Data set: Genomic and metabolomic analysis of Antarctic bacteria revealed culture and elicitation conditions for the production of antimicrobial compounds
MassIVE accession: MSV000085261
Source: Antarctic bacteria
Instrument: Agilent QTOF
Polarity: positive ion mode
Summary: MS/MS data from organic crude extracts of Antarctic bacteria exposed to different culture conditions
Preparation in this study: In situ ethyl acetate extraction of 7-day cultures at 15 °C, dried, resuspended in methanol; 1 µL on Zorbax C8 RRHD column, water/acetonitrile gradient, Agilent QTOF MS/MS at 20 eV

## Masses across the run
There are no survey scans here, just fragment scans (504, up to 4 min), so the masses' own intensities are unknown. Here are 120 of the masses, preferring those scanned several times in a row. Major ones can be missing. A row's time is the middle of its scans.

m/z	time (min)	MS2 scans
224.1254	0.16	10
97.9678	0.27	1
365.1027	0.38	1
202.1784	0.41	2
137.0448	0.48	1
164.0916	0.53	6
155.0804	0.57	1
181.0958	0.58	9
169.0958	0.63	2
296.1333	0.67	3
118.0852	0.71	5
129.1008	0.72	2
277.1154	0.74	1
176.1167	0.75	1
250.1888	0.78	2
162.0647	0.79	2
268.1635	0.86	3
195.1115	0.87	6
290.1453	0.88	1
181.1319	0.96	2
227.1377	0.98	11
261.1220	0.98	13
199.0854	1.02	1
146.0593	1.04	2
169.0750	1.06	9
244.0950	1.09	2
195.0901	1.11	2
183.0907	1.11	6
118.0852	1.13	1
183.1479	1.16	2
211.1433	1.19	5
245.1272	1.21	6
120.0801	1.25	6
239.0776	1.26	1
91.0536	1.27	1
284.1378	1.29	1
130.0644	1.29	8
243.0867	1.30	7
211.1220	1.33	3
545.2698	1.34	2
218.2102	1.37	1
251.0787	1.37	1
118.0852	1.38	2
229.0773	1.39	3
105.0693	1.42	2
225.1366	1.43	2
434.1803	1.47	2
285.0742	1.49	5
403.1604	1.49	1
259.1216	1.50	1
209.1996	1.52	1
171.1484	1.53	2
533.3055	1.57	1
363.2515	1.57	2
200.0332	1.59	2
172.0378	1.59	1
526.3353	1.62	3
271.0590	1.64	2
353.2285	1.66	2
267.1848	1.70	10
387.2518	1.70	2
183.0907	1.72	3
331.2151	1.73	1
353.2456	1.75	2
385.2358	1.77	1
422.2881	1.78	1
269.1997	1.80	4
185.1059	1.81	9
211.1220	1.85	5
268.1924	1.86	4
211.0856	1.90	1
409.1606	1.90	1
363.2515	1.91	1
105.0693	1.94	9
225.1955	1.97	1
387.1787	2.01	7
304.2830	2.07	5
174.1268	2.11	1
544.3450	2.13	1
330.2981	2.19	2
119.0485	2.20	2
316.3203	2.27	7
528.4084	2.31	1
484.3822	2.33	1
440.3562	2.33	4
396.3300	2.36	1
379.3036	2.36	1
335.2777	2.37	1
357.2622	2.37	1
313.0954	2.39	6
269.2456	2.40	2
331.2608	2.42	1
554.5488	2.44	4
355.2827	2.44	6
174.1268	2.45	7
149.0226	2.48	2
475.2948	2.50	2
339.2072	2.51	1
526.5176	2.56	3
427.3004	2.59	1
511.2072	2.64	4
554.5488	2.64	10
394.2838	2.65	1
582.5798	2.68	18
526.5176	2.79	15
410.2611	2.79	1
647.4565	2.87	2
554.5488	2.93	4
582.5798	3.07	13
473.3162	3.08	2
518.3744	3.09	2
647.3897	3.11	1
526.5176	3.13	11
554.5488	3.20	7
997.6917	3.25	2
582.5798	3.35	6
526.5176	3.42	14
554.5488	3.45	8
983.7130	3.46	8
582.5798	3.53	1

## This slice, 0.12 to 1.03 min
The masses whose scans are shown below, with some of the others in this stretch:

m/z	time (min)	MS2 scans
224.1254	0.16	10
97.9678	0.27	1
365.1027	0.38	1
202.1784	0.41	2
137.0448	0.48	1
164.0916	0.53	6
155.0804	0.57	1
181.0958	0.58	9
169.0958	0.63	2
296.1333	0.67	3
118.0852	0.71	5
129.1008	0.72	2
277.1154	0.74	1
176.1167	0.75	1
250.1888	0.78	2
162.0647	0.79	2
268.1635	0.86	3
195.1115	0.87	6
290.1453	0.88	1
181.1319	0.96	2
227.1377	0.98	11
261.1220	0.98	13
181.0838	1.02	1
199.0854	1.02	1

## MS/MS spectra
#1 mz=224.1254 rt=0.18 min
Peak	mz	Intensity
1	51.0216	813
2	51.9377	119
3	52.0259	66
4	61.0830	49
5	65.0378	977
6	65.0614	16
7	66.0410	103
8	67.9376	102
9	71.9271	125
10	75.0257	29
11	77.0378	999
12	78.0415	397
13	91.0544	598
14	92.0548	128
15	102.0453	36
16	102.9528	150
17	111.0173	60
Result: Ion formula C12H18NO3+; adduct and structure open. This scan alone may not settle the call. (p = 0.94).
Fragment ions:
- 51.0216 = C4H3+
- 65.0378 = C5H5+
- 77.0378 = C6H5+
- 91.0544 = C7H7+

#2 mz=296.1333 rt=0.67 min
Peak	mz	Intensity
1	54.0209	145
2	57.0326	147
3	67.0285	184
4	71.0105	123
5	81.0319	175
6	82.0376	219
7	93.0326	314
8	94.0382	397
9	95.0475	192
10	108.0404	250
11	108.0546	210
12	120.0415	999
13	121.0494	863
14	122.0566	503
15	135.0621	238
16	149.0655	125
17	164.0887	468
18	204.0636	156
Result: [M+H]+ of C12H17N5O4, probably N6,N6-Dimethyladenosine, CN(C)c1ncnc2c1ncn2C1OC(CO)C(O)C1O. (p = 0.74).
Fragment ions:
- 57.0326 = C3H5O+
- 67.0285 = C3H3N2+
- 93.0326 = C6H5O+
- 94.0382 = C4H4N3+
- 108.0546 = C5H6N3+
Ranked candidates for C12H17N5O4 [M+H]+:
- N6,N6-Dimethyladenosine, CN(C)c1ncnc2c1ncn2C1OC(CO)C(O)C1O (0.74)
- other (0.26)

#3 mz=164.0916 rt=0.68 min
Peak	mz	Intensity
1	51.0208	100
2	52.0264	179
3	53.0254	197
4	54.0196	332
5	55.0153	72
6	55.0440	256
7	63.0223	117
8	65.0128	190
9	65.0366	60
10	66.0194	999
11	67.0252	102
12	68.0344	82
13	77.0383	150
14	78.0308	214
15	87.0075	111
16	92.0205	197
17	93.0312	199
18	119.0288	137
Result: Tentatively 6-dimethylaminopurine, CN(C)c1ncnc2nc[nH]c12 (C7H9N5, [M+H]+). This scan alone may not settle the call. (p = 0.66).
Fragment ions:
- 65.0128 = C3HN2+ (C4H9N3 lost)
Ranked candidates for C7H9N5 [M+H]+:
- 6-dimethylaminopurine, CN(C)c1ncnc2nc[nH]c12 (0.66)
- N,N-dimethylpurin-4-amine, CN(C)C12N=CN=CC1=NC=N2 (0.03)
- other (0.31)

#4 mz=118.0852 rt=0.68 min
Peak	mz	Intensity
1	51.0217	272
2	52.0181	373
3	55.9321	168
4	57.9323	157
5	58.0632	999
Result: Ion formula C5H12NO2+; adduct and structure open. This scan alone may not settle the call. Much of the strong signal is not assigned to this ion.

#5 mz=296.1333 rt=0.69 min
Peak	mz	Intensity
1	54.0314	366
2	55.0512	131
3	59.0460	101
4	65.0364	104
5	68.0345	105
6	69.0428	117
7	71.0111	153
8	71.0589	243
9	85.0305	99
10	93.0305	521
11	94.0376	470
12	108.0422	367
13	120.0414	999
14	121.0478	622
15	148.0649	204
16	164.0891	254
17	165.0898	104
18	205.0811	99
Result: [M+H]+ of C12H17N5O4, probably N6,N6-Dimethyladenosine, CN(C)c1ncnc2c1ncn2C1OC(CO)C(O)C1O. (p = 0.72).
Fragment ions:
- 71.0589 = C3H7N2+
Ranked candidates for C12H17N5O4 [M+H]+:
- N6,N6-Dimethyladenosine, CN(C)c1ncnc2c1ncn2C1OC(CO)C(O)C1O (0.72)
- other (0.28)

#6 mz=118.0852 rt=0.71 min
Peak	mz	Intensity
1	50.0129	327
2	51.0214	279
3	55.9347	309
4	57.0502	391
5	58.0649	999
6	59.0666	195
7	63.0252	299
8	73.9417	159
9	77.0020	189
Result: Ion formula C5H12NO2+; adduct and structure open. This scan alone may not settle the call. Much of the strong signal is not assigned to this ion.

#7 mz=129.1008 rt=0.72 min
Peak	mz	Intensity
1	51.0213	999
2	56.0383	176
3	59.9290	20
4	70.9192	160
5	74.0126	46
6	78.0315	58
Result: Tentative composition C6H13N2O+. This scan alone may not settle the call. (p = 0.72).
Fragment ions:
- 51.0213 = C4H3+

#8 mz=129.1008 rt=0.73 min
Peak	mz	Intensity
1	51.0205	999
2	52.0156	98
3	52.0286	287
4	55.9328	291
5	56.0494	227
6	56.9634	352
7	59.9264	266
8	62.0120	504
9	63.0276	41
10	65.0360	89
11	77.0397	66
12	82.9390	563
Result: Tentative composition C6H13N2O+. This scan alone may not settle the call. Much of the strong signal is not assigned to this ion.

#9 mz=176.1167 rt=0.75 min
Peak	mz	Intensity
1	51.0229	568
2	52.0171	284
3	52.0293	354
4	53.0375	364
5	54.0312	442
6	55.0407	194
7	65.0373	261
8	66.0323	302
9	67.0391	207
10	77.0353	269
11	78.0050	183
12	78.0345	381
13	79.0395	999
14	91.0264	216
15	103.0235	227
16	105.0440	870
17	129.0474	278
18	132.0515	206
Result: Tentative composition C10H14N3+. This scan alone may not settle the call.

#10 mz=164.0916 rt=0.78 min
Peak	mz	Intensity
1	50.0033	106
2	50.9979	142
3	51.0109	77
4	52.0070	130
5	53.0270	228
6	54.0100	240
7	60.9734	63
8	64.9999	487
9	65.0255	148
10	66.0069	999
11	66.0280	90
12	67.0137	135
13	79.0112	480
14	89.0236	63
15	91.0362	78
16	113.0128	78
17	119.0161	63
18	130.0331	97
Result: Likely formula C7H9N5 ([M+H]+, ion C7H10N5+). (p = 0.73).
Fragment ions:
- 50.0033 = C3N+
Ranked candidates for C7H9N5 [M+H]+:
- 6-dimethylaminopurine, CN(C)c1ncnc2nc[nH]c12 (0.11)
- N-ethyl-7H-purin-6-amine, CCNc1ncnc2nc[nH]c12 (0.03)
- other (0.86)

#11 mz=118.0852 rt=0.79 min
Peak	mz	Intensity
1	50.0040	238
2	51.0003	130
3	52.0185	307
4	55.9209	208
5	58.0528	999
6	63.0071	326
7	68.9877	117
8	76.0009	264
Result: Tentative composition C5H12NO2+. Much of the strong signal is not assigned to this ion.

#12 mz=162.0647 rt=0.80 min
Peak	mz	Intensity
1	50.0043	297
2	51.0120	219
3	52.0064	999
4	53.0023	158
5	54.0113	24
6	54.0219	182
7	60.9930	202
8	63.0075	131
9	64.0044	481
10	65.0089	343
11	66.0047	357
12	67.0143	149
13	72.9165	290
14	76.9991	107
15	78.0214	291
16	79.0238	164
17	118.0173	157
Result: Likely formula C8H7N3O ([M+H]+, ion C8H8N3O+). This scan alone may not settle the call. (p = 0.80).
Fragment ions:
- 53.0023 = C3HO+
Ranked candidates for C8H7N3O [M+H]+:
- 1-([1,2,4]triazolo[1,5-a]pyridin-2-yl)ethanone, CC(=O)c1nc2ccccn2n1 (0.13)
- other (0.87)

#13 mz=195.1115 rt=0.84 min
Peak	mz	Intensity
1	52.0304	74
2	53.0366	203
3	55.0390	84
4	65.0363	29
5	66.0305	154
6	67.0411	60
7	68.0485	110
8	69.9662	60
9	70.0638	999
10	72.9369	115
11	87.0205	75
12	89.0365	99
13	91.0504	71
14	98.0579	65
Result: Tentatively O=C1C2CCCN2C(=O)C2CCCN12 or a related isomer (C10H14N2O2, [M+H]+). This scan alone may not settle the call. (p = 0.57).
Fragment ions:
- 68.0485 = C4H6N+
- 70.0638 = C4H8N+
- 91.0504 = C2H7N2O2+

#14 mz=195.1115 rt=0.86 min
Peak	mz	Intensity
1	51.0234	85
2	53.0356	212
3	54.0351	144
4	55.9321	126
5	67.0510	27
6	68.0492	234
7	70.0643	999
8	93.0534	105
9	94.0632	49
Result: Likely O=C1C2CCCN2C(=O)C2CCCN12 or a close isomer (C10H14N2O2, [M+H]+). (p = 0.71).
Fragment ions:
- 51.0234 = C4H3+
- 54.0351 = C3H4N+
- 68.0492 = C4H6N+
- 70.0643 = C4H8N+
- 94.0632 = C6H8N+

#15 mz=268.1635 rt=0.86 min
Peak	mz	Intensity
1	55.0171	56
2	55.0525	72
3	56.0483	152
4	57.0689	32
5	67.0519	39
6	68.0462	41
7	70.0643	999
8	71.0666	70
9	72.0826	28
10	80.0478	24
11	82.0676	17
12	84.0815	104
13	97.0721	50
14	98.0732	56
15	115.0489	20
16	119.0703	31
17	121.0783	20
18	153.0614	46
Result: Tentative composition C13H22N3O3+. This ion alone may not settle the call. (p = 0.66).
Fragment ions:
- 55.0171 = C3H3O+
- 55.0525 = C4H7+
- 56.0483 = C3H6N+
- 70.0643 = C4H8N+
- 84.0815 = C5H10N+

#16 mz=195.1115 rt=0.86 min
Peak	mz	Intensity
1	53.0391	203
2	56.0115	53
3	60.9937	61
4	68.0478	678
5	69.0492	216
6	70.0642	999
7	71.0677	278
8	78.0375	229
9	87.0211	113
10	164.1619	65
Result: Likely O=C1C2CCCN2C(=O)C2CCCN12 or a close isomer (C10H14N2O2, [M+H]+). (p = 0.71).
Fragment ions:
- 53.0391 = C4H5+
- 56.0115 = C2H2NO+
- 68.0478 = C4H6N+
- 70.0642 = C4H8N+

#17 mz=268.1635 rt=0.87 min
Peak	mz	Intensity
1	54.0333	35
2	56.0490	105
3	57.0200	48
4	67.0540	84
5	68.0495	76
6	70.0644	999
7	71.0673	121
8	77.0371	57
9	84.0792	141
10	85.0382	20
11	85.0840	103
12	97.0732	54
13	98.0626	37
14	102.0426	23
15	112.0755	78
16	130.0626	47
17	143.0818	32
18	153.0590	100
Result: Tentative composition C13H22N3O3+. This ion alone may not settle the call. (p = 0.70).
Fragment ions:
- 56.0490 = C3H6N+
- 67.0540 = C5H7+
- 68.0495 = C4H6N+
- 70.0644 = C4H8N+
- 77.0371 = C6H5+
- 84.0792 = C5H10N+
- 112.0755 = C6H10NO+

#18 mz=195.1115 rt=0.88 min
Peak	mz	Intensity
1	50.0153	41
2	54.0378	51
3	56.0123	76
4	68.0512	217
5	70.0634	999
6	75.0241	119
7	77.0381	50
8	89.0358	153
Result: Likely O=C1C2CCCN2C(=O)C2CCCN12 or a close isomer (C10H14N2O2, [M+H]+). (p = 0.70).
Fragment ions:
- 56.0123 = C2H2NO+
- 70.0634 = C4H8N+
- 77.0381 = C6H5+
- 89.0358 = C2H5N2O2+

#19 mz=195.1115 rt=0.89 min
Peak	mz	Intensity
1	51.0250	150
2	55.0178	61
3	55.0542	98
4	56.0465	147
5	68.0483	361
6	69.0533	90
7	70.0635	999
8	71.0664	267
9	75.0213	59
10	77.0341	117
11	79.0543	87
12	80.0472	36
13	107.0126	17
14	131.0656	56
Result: Tentatively O=C1C2CCCN2C(=O)C2CCCN12 or a related isomer (C10H14N2O2, [M+H]+). (p = 0.59).
Fragment ions:
- 55.0178 = C3H3O+
- 55.0542 = C4H7+
- 68.0483 = C4H6N+
- 70.0635 = C4H8N+
- 79.0543 = C6H7+

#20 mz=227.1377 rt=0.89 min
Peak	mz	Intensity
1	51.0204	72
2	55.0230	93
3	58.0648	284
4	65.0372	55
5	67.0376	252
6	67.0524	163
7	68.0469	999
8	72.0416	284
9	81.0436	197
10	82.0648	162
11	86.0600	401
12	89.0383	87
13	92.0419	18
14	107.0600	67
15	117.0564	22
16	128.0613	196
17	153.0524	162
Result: Likely formula C11H18N2O3 ([M+H]+, ion C11H19N2O3+).

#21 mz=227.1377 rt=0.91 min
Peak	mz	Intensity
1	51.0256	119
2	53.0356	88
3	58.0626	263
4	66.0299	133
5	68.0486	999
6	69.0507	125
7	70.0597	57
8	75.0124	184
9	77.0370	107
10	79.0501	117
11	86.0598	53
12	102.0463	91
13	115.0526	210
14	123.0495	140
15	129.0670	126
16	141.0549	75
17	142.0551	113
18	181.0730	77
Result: Tentatively cyclo(L-Leu-L-4-Hyp), CC(C)CC1NC(=O)C2CC(O)CN2C1=O or a related isomer (C11H18N2O3, [M+H]+). (p = 0.58). Likely class: Carboxylic acids and derivatives. This scan alone may not settle the call.
Fragment ions:
- 68.0486 = C4H6N+
- 77.0370 = C6H5+
- 86.0598 = C4H8NO+
- 115.0526 = C9H7+
- 129.0670 = C5H9N2O2+ (C6H10O lost)
- 141.0549 = C7H9O3+ (C4H10N2 lost)
Ranked candidates for C11H18N2O3 [M+H]+:
- cyclo(L-Leu-L-4-Hyp), CC(C)CC1NC(=O)C2CC(O)CN2C1=O (0.21)
- CC(C)CC1NC(=O)C2C(O)CCN2C1=O (0.05)
- CCC(C)C1NC(=O)C2CC(O)CN2C1=O (0.04)
- CCC(C)C1NC(=O)C2C(O)CCN2C1=O (0.04)
- other (0.66)

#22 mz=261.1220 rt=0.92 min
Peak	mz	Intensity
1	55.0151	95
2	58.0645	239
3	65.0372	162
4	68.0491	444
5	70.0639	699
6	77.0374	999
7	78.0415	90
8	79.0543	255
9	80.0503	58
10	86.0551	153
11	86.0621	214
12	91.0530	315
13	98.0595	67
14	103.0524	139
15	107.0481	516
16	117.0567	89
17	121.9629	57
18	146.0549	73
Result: Tentatively cyclo(tyrosyl-prolyl), O=C1NC(Cc2ccc(O)cc2)C(=O)N2CCCC12 or a related isomer (C14H16N2O3, [M+H]+). (p = 0.63). Likely class: Carboxylic acids and derivatives.
Fragment ions:
- 58.0645 = C3H8N+
- 65.0372 = C5H5+
- 68.0491 = C4H6N+
- 70.0639 = C4H8N+
- 77.0374 = C6H5+
- 79.0543 = C6H7+
- 80.0503 = C5H6N+
- 91.0530 = C7H7+
- 98.0595 = C5H8NO+
- 103.0524 = C8H7+
- 107.0481 = C7H7O+

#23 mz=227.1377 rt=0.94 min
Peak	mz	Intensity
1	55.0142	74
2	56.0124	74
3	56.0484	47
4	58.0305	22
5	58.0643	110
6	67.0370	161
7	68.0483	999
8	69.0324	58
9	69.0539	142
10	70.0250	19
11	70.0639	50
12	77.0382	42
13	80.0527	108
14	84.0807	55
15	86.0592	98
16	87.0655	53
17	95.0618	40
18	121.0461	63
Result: Tentatively cyclo(L-Leu-L-4-Hyp), CC(C)CC1NC(=O)C2CC(O)CN2C1=O or a related isomer (C11H18N2O3, [M+H]+). (p = 0.60). Likely class: Carboxylic acids and derivatives.
Fragment ions:
- 56.0124 = C2H2NO+
- 56.0484 = C3H6N+
- 58.0643 = C3H8N+
- 68.0483 = C4H6N+
- 69.0324 = C4H5O+
- 70.0639 = C4H8N+
- 77.0382 = C6H5+
- 84.0807 = C5H10N+
- 86.0592 = C4H8NO+
Ranked candidates for C11H18N2O3 [M+H]+:
- cyclo(L-Leu-L-4-Hyp), CC(C)CC1NC(=O)C2CC(O)CN2C1=O (0.22)
- CC(C)CC1NC(=O)C2C(O)CCN2C1=O (0.06)
- CCC(C)C1NC(=O)C2CC(O)CN2C1=O (0.04)
- CCC(C)C1NC(=O)C2C(O)CCN2C1=O (0.04)
- other (0.64)

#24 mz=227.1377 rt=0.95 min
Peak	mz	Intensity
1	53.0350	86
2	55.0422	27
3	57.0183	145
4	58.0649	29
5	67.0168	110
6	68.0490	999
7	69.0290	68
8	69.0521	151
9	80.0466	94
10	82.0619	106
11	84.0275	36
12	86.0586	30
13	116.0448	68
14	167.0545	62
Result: Tentatively cyclo(L-Leu-L-4-Hyp), CC(C)CC1NC(=O)C2CC(O)CN2C1=O or a related isomer (C11H18N2O3, [M+H]+). (p = 0.58). Likely class: Carboxylic acids and derivatives. This scan alone may not settle the call.
Fragment ions:
- 67.0168 = C4H3O+
- 68.0490 = C4H6N+
Ranked candidates for C11H18N2O3 [M+H]+:
- cyclo(L-Leu-L-4-Hyp), CC(C)CC1NC(=O)C2CC(O)CN2C1=O (0.21)
- CC(C)CC1NC(=O)C2C(O)CCN2C1=O (0.05)
- CCC(C)C1NC(=O)C2CC(O)CN2C1=O (0.04)
- CCC(C)C1NC(=O)C2C(O)CCN2C1=O (0.04)
- other (0.66)

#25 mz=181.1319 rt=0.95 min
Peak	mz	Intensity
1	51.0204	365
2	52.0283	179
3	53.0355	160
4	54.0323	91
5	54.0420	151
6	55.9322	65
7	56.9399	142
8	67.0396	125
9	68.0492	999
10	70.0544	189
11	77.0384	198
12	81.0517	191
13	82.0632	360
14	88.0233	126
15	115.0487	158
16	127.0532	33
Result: Ion formula C10H17N2O+; adduct and structure open. This scan alone may not settle the call. Much of the strong signal is not assigned to this ion.

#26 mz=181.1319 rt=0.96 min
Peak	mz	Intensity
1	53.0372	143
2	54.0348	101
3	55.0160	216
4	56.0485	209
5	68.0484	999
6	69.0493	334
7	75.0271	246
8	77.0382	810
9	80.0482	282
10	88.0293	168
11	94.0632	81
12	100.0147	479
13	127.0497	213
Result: Ion formula C10H17N2O+; adduct and structure open. This scan alone may not settle the call. (p = 0.94).
Fragment ions:
- 53.0372 = C4H5+
- 54.0348 = C3H4N+
- 56.0485 = C3H6N+
- 68.0484 = C4H6N+
- 77.0382 = C6H5+
- 80.0482 = C5H6N+
- 94.0632 = C6H8N+ (C4H9NO lost)

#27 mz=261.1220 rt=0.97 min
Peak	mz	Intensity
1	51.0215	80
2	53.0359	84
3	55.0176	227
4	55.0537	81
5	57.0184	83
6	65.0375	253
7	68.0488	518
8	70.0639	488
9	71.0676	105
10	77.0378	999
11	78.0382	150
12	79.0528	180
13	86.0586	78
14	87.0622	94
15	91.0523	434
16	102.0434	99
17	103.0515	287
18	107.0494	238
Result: Tentatively cyclo(tyrosyl-prolyl), O=C1NC(Cc2ccc(O)cc2)C(=O)N2CCCC12 or a related isomer (C14H16N2O3, [M+H]+). (p = 0.63). Likely class: Carboxylic acids and derivatives.
Fragment ions:
- 51.0215 = C4H3+
- 55.0176 = C3H3O+
- 55.0537 = C4H7+
- 65.0375 = C5H5+
- 68.0488 = C4H6N+
- 70.0639 = C4H8N+
- 77.0378 = C6H5+
- 79.0528 = C6H7+
- 86.0586 = C4H8NO+
- 91.0523 = C7H7+
- 103.0515 = C3H7N2O2+
- 107.0494 = C7H7O+

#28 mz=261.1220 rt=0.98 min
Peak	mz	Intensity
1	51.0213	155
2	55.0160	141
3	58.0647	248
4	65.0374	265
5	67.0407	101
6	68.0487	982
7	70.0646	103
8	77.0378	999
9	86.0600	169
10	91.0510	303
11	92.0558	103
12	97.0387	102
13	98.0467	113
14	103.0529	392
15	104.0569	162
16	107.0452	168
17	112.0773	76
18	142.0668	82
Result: Tentatively cyclo(tyrosyl-prolyl), O=C1NC(Cc2ccc(O)cc2)C(=O)N2CCCC12 or a related isomer (C14H16N2O3, [M+H]+). (p = 0.62). Likely class: Carboxylic acids and derivatives.
Fragment ions:
- 51.0213 = C4H3+
- 58.0647 = C3H8N+
- 65.0374 = C5H5+
- 68.0487 = C4H6N+
- 70.0646 = C4H8N+
- 77.0378 = C6H5+
- 86.0600 = C4H8NO+
- 91.0510 = C2H7N2O2+
- 97.0387 = C4H5N2O+
- 103.0529 = C8H7+
- 107.0452 = C2H7N2O3+

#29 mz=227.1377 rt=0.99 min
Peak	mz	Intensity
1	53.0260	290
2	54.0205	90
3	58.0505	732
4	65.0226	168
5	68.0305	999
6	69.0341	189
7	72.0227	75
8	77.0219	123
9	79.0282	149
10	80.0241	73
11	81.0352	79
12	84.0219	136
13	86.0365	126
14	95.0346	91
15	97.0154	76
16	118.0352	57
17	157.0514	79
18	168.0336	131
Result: Tentative composition C11H19N2O3+. This scan alone may not settle the call. Much of the strong signal is not assigned to this ion.

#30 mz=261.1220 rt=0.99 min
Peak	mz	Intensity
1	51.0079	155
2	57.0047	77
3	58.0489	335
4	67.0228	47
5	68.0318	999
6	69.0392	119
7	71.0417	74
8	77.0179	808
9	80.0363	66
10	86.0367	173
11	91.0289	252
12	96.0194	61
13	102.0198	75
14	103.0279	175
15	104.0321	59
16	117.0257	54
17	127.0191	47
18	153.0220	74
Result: Ion formula C14H17N2O3+; adduct and structure open. This scan alone may not settle the call. Much of the strong signal is not assigned to this ion.

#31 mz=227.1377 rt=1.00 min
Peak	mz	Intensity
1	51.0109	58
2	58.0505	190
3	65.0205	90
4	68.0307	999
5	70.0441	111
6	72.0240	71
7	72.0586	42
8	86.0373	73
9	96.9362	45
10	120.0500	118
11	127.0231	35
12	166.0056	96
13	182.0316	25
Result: Ion formula C11H19N2O3+; adduct and structure open. This scan alone may not settle the call. Much of the strong signal is not assigned to this ion.

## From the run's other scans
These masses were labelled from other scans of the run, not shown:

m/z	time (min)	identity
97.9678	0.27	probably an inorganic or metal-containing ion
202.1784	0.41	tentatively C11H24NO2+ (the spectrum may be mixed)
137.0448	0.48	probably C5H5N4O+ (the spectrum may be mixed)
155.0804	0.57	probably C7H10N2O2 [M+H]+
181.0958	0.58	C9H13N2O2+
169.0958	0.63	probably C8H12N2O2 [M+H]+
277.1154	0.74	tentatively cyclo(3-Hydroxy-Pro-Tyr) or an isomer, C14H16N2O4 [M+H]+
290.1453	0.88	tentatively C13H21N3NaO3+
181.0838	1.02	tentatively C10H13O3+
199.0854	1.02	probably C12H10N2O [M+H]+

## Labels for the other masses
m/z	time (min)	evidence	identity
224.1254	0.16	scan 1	probably C12H18NO3+
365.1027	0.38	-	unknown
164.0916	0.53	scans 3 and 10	tentatively 6-dimethylaminopurine, C7H9N5 [M+H]+
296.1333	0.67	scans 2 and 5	likely N6,N6-Dimethyladenosine, C12H17N5O4 [M+H]+
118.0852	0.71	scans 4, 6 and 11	probably C5H12NO2+ (the spectrum may be mixed)
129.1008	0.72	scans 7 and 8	tentatively C6H13N2O+
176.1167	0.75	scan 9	tentatively C10H14N3+
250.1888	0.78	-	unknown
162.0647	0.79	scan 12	probably C8H7N3O [M+H]+
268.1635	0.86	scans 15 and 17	tentatively C13H22N3O3+
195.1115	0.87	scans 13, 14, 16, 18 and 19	likely O=C1C2CCCN2C(=O)C2CCCN12 or an isomer, C10H14N2O2 [M+H]+
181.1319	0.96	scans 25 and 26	probably C10H17N2O+ (the spectrum may be mixed)
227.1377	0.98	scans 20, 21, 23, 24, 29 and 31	tentatively cyclo(L-Leu-L-4-Hyp) or an isomer, C11H18N2O3 [M+H]+
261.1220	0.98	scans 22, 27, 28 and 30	tentatively cyclo(tyrosyl-prolyl) or an isomer, C14H16N2O3 [M+H]+